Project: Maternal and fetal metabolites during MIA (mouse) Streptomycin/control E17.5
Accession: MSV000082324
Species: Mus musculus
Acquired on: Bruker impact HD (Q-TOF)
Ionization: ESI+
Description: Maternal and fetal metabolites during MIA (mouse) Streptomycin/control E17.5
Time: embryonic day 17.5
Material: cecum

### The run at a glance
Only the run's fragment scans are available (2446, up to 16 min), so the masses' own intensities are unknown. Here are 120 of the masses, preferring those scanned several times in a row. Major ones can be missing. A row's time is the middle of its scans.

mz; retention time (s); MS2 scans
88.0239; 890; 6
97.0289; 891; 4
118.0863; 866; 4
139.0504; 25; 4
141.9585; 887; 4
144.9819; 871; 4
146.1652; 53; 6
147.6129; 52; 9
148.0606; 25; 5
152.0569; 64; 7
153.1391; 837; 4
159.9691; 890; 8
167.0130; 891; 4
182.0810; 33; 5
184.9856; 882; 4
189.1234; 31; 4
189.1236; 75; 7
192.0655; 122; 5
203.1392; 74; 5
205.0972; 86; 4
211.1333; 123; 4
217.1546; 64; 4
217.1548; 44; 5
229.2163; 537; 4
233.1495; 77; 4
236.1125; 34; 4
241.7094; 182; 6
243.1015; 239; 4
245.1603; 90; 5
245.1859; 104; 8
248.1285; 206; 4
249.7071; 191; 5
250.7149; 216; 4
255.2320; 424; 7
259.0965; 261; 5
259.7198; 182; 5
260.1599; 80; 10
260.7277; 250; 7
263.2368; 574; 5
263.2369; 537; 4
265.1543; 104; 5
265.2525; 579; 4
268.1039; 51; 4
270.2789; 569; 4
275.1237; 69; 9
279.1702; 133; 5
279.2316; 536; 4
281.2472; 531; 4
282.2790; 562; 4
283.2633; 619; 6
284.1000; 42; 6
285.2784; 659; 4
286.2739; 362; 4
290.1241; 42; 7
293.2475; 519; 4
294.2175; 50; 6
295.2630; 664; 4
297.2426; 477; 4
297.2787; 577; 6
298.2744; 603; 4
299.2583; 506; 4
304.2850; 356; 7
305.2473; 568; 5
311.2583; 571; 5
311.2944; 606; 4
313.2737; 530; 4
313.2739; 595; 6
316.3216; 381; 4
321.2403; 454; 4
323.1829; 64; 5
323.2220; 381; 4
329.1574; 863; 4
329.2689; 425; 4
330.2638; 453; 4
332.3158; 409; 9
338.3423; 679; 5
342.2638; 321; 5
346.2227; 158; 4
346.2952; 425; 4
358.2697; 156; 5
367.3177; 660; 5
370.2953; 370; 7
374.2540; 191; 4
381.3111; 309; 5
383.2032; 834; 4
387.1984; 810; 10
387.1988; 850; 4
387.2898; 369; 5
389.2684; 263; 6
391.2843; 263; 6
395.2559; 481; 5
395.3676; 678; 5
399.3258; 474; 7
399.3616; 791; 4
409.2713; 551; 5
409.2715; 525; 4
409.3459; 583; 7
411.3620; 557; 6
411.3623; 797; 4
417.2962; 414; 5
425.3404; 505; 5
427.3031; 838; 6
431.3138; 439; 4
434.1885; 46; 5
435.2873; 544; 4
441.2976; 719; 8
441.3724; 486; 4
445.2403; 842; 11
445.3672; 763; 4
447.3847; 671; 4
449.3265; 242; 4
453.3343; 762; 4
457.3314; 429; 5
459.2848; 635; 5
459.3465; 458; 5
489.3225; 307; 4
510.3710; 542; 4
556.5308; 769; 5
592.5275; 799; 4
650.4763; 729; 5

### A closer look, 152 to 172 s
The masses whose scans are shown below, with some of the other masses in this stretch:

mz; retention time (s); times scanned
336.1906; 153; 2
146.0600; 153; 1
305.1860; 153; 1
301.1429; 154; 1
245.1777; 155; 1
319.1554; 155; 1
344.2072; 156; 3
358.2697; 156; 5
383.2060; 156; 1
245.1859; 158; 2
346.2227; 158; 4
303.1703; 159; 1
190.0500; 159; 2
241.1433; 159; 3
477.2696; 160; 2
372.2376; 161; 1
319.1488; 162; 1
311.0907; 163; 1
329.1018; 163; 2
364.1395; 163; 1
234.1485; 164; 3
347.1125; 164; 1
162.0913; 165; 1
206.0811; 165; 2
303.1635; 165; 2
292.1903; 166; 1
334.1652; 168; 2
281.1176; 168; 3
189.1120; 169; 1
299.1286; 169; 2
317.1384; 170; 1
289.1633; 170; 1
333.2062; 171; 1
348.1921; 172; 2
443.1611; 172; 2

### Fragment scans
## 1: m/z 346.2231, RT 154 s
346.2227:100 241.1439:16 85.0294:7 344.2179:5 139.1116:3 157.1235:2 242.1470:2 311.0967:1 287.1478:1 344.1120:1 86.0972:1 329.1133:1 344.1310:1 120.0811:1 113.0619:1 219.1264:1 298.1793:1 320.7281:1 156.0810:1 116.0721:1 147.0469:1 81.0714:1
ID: acylcarnitine; CAR 10:1;O2; C17H31NO6; [M+H]+.
Peak formulas, by exact mass:
m/z 85.0294 C4H5O2+
m/z 86.0972 C5H12N+
m/z 120.0811 C8H10N+
m/z 139.1116 C9H15O+
m/z 156.0810 C11H10N+
m/z 241.1439 C13H21O4+
m/z 346.2227 C17H32NO6+ (precursor)

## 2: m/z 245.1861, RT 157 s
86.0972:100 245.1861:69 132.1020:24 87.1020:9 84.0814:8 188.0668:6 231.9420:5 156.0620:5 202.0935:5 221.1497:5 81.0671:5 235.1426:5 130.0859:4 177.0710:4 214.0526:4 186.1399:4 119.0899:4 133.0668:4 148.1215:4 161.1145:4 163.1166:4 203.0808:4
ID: Ion C12H25N2O3+, likely [M+H]+ of C12H24N2O3; structure open.
Ranked candidates for C12H24N2O3 [M+H]+:
Leucylleucine, CC(C)CC(N)C(=O)NC(CC(C)C)C(=O)O 0.10
H-Leu-Ile-OH, CCC(C)C(NC(=O)C(N)CC(C)C)C(=O)O 0.07
4-methyl-2-(pentylcarbamoylamino)pentanoic acid, CCCCCNC(=O)NC(CC(C)C)C(=O)O 0.04
not listed 0.79
Peak formulas, by exact mass:
m/z 84.0814 C5H10N+
m/z 86.0972 C5H12N+
m/z 130.0859 C6H12NO2+
m/z 132.1020 C6H14NO2+
m/z 245.1861 C12H25N2O3+ (precursor)

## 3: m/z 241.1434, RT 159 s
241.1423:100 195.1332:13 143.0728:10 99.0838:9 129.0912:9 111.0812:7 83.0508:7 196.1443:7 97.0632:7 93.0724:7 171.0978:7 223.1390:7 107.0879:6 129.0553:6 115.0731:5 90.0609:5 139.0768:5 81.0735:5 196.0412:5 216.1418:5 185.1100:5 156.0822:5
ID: Tentative composition C13H21O4+.

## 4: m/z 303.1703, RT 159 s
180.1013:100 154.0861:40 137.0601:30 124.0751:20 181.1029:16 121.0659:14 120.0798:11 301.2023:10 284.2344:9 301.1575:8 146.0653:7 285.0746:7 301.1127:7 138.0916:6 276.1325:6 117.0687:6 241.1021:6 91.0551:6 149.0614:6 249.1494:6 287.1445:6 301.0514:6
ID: Ion C17H23N2O3+, likely [M+H]+ of C17H22N2O3; structure open.
Peak formulas, by exact mass:
m/z 91.0551 C7H7+
m/z 124.0751 C7H10NO+
m/z 137.0601 C8H9O2+
m/z 138.0916 C8H12NO+
m/z 154.0861 C8H12NO2+
m/z 180.1013 C10H14NO2+
m/z 249.1494 C15H21O3+ loss of C2H2N2

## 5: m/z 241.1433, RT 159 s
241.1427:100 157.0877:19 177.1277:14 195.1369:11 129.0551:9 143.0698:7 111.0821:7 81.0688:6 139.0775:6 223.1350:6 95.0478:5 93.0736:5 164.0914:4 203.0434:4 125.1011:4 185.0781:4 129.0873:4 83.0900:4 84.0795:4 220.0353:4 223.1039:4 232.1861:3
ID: Losses from the precursor: CH2O2 + H2O to 177.1277. Low-mass fragments fit 129.0551 C6H9O3+. No formula scored well. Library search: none.

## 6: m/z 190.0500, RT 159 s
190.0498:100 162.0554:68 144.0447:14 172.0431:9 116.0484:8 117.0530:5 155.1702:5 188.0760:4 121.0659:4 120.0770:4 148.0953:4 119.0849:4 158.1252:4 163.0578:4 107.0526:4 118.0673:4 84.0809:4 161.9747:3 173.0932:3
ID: Ion C10H8NO3+, likely [M+H]+ of C10H7NO3; structure open. A better scan would help confirm this.
Ranked candidates for C10H7NO3 [M+H]+:
8-hydroxy-2-quinolinecarboxylic acid, O=C(O)c1ccc2cccc(O)c2n1 0.08
Kynurenic acid, O=C(O)c1cc(=O)c2ccccc2[nH]1 0.04
not listed 0.88
Peak formulas, by exact mass:
m/z 144.0447 C9H6NO+ loss of CH2O2
m/z 162.0554 C9H8NO2+ loss of CO
m/z 190.0498 C10H8NO3+ (precursor)

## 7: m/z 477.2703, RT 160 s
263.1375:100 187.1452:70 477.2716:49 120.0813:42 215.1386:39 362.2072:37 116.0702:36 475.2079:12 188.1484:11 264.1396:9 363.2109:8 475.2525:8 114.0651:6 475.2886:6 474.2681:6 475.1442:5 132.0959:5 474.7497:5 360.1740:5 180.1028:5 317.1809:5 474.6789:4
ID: Low-mass fragments fit 120.0813 C8H10N+, 116.0702 C5H10NO2+. No formula scored well. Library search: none.

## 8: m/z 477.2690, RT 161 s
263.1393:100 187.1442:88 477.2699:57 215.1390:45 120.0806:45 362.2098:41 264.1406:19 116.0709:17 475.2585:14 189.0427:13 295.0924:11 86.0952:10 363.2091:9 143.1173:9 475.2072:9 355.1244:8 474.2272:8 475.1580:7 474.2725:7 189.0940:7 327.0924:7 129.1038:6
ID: Ion C24H37N4O6+, likely [M+H]+ of C24H36N4O6; structure open.
Ranked candidates for C24H36N4O6 [M+H]+:
CCC(C)C(NC(=O)C(N)C(C)O)C(=O)NC(Cc1ccccc1)C(=O)N1CCCC1C(=O)O (in silico) 0.11
CC(C)CC(NC(=O)C(N)C(C)O)C(=O)NC(Cc1ccccc1)C(=O)N1CCCC1C(=O)O (in silico) 0.06
not listed 0.83
Peak formulas, by exact mass:
m/z 116.0709 C5H10NO2+
m/z 120.0806 C8H10N+
m/z 143.1173 C7H15N2O+
m/z 187.1442 C9H19N2O2+
m/z 189.0427 C10H7NO3+•
m/z 215.1390 C10H19N2O3+
m/z 263.1393 C14H19N2O3+
m/z 295.0924 C13H15N2O6+
m/z 477.2699 C24H37N4O6+ (precursor)

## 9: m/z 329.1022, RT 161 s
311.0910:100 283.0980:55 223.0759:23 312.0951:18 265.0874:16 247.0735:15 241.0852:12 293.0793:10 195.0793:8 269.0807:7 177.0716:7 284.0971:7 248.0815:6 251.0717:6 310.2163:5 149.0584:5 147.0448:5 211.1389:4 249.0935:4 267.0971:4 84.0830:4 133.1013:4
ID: The ion is C18H17O6+. A better scan would help confirm this.
Peak formulas, by exact mass:
m/z 147.0448 C9H7O2+
m/z 223.0759 C15H11O2+
m/z 241.0852 C15H13O3+ loss of C3H4O3
m/z 269.0807 C16H13O4+ loss of C2H4O2
m/z 311.0910 C18H15O5+ loss of H2O

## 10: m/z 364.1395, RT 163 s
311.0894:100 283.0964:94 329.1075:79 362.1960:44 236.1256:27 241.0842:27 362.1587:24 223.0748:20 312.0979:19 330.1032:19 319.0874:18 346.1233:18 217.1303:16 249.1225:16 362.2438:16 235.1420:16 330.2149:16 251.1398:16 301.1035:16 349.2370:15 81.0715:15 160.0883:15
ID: Tentative composition C18H22NO7+. Another ion of the same compound would help confirm this.

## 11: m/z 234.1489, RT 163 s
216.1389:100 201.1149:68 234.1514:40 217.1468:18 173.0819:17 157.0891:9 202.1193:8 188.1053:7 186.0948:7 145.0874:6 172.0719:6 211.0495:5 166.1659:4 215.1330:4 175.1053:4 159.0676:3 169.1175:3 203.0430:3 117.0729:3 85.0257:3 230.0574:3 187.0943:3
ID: The ion is C14H20NO2+. A better scan would help confirm this.
Peak formulas, by exact mass:
m/z 201.1149 C13H15NO+•
m/z 216.1389 C14H18NO+ loss of H2O
m/z 217.1468 C14H19NO+•
m/z 234.1514 C14H20NO2+ (precursor)

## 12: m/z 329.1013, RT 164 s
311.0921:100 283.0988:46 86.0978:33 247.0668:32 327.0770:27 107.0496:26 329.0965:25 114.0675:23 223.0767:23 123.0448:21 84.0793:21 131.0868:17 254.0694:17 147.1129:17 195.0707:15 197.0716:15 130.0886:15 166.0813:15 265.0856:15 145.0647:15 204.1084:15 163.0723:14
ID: Losses from the precursor: H2O to 311.0921, CH2O2 + H2O to 265.0856, C2H5NO2 to 254.0694. Low-mass fragments fit 147.1129 C6H15N2O2+, 107.0496 C7H7O+. No formula scored well. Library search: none.

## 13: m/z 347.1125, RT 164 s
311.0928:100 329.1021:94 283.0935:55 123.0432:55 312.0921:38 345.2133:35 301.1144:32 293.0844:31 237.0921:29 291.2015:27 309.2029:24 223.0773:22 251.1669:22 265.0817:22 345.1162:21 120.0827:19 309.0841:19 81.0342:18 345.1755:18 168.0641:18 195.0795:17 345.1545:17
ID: Losses from the precursor: H2O to 329.1021, 2 H2O to 311.0928. No formula scored well. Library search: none.

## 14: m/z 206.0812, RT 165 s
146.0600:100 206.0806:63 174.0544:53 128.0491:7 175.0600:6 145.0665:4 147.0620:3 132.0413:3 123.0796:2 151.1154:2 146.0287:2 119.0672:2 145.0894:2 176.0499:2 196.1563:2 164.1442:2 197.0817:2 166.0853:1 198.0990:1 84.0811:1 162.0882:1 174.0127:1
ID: The ion is C11H12NO3+. Likely class: Indoles and derivatives. A better scan would help confirm this.
Peak formulas, by exact mass:
m/z 128.0491 C9H6N+ loss of C2H6O3
m/z 146.0600 C9H8NO+ loss of C2H4O2
m/z 174.0544 C10H8NO2+ loss of CH4O
m/z 206.0806 C11H12NO3+ (precursor)

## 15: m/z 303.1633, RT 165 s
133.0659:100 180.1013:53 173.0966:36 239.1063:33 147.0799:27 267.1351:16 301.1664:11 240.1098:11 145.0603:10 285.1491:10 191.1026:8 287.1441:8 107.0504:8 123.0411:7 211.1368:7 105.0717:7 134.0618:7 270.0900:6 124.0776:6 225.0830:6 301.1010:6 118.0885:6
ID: No formula scored well. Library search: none.

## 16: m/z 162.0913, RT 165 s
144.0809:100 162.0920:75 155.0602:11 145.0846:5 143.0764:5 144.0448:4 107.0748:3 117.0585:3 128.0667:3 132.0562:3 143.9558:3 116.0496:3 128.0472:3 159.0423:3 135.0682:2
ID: Tentative composition C10H12NO+. Another ion of the same compound would help confirm this.
Peak formulas, by exact mass:
m/z 144.0809 C10H10N+ loss of H2O
m/z 162.0920 C10H12NO+ (precursor)

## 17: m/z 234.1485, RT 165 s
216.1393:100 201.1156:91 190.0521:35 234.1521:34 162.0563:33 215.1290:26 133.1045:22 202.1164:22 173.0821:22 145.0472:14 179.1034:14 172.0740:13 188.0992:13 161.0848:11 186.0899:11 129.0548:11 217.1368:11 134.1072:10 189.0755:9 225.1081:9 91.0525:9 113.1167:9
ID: The ion is C14H20NO2+.

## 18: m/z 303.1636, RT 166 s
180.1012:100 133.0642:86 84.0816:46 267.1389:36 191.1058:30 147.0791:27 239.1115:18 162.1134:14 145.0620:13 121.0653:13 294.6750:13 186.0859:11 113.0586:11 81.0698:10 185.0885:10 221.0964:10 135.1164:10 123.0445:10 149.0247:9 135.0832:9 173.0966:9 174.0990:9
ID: Low-mass fragments fit 135.1164 C10H15+, 81.0698 C6H9+. No formula scored well. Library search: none.

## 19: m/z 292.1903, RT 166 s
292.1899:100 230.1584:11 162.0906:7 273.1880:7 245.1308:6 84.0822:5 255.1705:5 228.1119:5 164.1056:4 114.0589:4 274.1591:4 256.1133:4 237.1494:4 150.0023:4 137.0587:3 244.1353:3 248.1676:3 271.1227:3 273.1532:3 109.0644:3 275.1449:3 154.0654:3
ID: Tentative composition C17H26NO3+.

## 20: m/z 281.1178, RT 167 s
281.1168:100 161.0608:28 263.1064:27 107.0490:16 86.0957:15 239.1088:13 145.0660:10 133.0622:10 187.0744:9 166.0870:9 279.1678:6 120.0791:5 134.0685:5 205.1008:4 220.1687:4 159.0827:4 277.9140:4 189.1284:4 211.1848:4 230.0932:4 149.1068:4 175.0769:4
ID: Losses from the precursor: H2O to 263.1064. Low-mass fragments fit 149.1068 C9H13N2+, 107.0490 C7H7O+. No formula scored well. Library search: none.

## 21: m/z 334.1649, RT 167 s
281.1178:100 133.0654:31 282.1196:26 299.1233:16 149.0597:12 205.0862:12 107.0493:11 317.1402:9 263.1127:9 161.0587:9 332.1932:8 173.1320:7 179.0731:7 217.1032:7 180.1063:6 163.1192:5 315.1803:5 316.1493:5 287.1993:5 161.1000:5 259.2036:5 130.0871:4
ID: The ion is C18H24NO5+.
Peak formulas, by exact mass:
m/z 107.0493 C7H7O+
m/z 130.0871 C6H12NO2+
m/z 133.0654 C9H9O+
m/z 149.0597 C9H9O2+
m/z 173.1320 C13H17+
m/z 205.0862 C12H13O3+
m/z 281.1178 C18H17O3+ loss of 2 H2O + NH3

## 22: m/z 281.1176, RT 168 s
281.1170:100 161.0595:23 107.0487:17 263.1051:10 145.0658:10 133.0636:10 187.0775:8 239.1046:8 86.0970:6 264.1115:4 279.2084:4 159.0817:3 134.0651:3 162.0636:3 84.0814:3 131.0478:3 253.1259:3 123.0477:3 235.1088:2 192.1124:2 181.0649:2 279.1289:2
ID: Low-mass fragments fit 86.0970 C5H12N+, 84.0814 C5H10N+. No formula scored well. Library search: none.

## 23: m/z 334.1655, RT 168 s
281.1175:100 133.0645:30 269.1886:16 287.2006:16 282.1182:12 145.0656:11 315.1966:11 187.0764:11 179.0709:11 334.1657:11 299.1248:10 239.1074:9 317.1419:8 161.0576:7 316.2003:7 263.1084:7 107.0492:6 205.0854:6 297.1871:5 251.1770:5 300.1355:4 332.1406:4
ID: Ion C18H24NO5+, likely [M+NH4]+ of C18H20O5; structure open.
Peak formulas, by exact mass:
m/z 107.0492 C7H7O+
m/z 133.0645 C9H9O+
m/z 145.0656 C10H9O+
m/z 179.0709 C10H11O3+
m/z 187.0764 C12H11O2+
m/z 205.0854 C12H13O3+
m/z 239.1074 C16H15O2+
m/z 281.1175 C18H17O3+ loss of 2 H2O + NH3
m/z 334.1657 C18H24NO5+ (precursor)

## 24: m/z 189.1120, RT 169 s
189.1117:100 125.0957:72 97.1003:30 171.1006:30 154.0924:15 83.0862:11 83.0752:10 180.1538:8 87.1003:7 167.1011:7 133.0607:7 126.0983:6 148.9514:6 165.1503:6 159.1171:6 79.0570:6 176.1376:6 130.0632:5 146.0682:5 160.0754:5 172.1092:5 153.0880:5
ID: Ion C9H17O4+, likely [M+H]+ of C9H16O4; structure open.
Ranked candidates for C9H16O4 [M+H]+:
Azelaic acid, O=C(O)CCCCCCCC(=O)O 0.10
not listed 0.90
Peak formulas, by exact mass:
m/z 83.0862 C6H11+
m/z 97.1003 C7H13+ loss of C2H4O4
m/z 125.0957 C8H13O+ loss of CH2O2 + H2O
m/z 189.1117 C9H17O4+ (precursor)

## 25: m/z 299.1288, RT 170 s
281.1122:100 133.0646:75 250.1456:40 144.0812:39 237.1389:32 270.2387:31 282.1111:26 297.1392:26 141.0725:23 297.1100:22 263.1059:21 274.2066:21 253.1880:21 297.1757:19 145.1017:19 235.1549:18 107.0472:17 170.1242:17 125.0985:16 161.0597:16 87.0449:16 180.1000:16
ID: Appears at about the same time as scan 23, and together they fit one molecule, C18H20O5, as [M+NH4]+ there and [M+H-H2O]+ here. Without that clue: Low-mass fragments fit 145.1017 C11H13+, 144.0812 C10H10N+. No formula scored well. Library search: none.

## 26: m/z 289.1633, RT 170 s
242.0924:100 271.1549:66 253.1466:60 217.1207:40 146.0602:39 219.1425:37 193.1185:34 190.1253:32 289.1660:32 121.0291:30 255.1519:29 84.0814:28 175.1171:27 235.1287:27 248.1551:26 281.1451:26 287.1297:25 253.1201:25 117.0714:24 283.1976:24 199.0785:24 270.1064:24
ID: Low-mass fragments fit 84.0814 C5H10N+. No formula scored well. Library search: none.

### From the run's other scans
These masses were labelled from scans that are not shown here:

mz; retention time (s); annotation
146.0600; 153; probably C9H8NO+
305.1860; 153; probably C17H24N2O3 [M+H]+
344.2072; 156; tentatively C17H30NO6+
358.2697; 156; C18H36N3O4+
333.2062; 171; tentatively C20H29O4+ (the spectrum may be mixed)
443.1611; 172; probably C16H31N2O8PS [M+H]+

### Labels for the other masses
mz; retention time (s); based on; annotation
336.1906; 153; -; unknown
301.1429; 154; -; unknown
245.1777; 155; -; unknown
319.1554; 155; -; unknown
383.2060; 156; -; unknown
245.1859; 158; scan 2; probably C12H24N2O3 [M+H]+
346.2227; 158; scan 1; CAR 10:1;O2, C17H31NO6 [M+H]+
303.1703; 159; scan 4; probably C17H22N2O3 [M+H]+
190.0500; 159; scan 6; probably C10H7NO3 [M+H]+
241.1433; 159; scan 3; tentatively C13H21O4+
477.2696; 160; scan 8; probably C24H36N4O6 [M+H]+
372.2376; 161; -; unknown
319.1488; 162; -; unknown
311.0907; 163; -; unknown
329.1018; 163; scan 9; probably C18H17O6+
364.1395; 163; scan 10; tentatively C18H22NO7+
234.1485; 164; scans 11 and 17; probably C14H20NO2+
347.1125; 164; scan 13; unknown
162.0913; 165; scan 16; tentatively C10H12NO+
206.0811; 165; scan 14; probably C11H12NO3+
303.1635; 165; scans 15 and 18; unknown
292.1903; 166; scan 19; tentatively C17H26NO3+
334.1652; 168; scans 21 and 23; probably C18H20O5 [M+NH4]+
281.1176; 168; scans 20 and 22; unknown
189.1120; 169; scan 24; probably C9H16O4 [M+H]+
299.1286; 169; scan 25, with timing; probably [M+H-H2O]+ of the molecule that gives 334.1652 (C18H20O5)
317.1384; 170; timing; probably [M+H]+ of the molecule that gives 334.1652 (C18H20O5)
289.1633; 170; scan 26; unknown
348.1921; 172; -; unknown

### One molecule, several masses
- At 168 s, 3 masses probably come from one molecule, C18H20O5: 334.1652 [M+NH4]+, 317.1384 [M+H]+ and 299.1286 [M+H-H2O]+.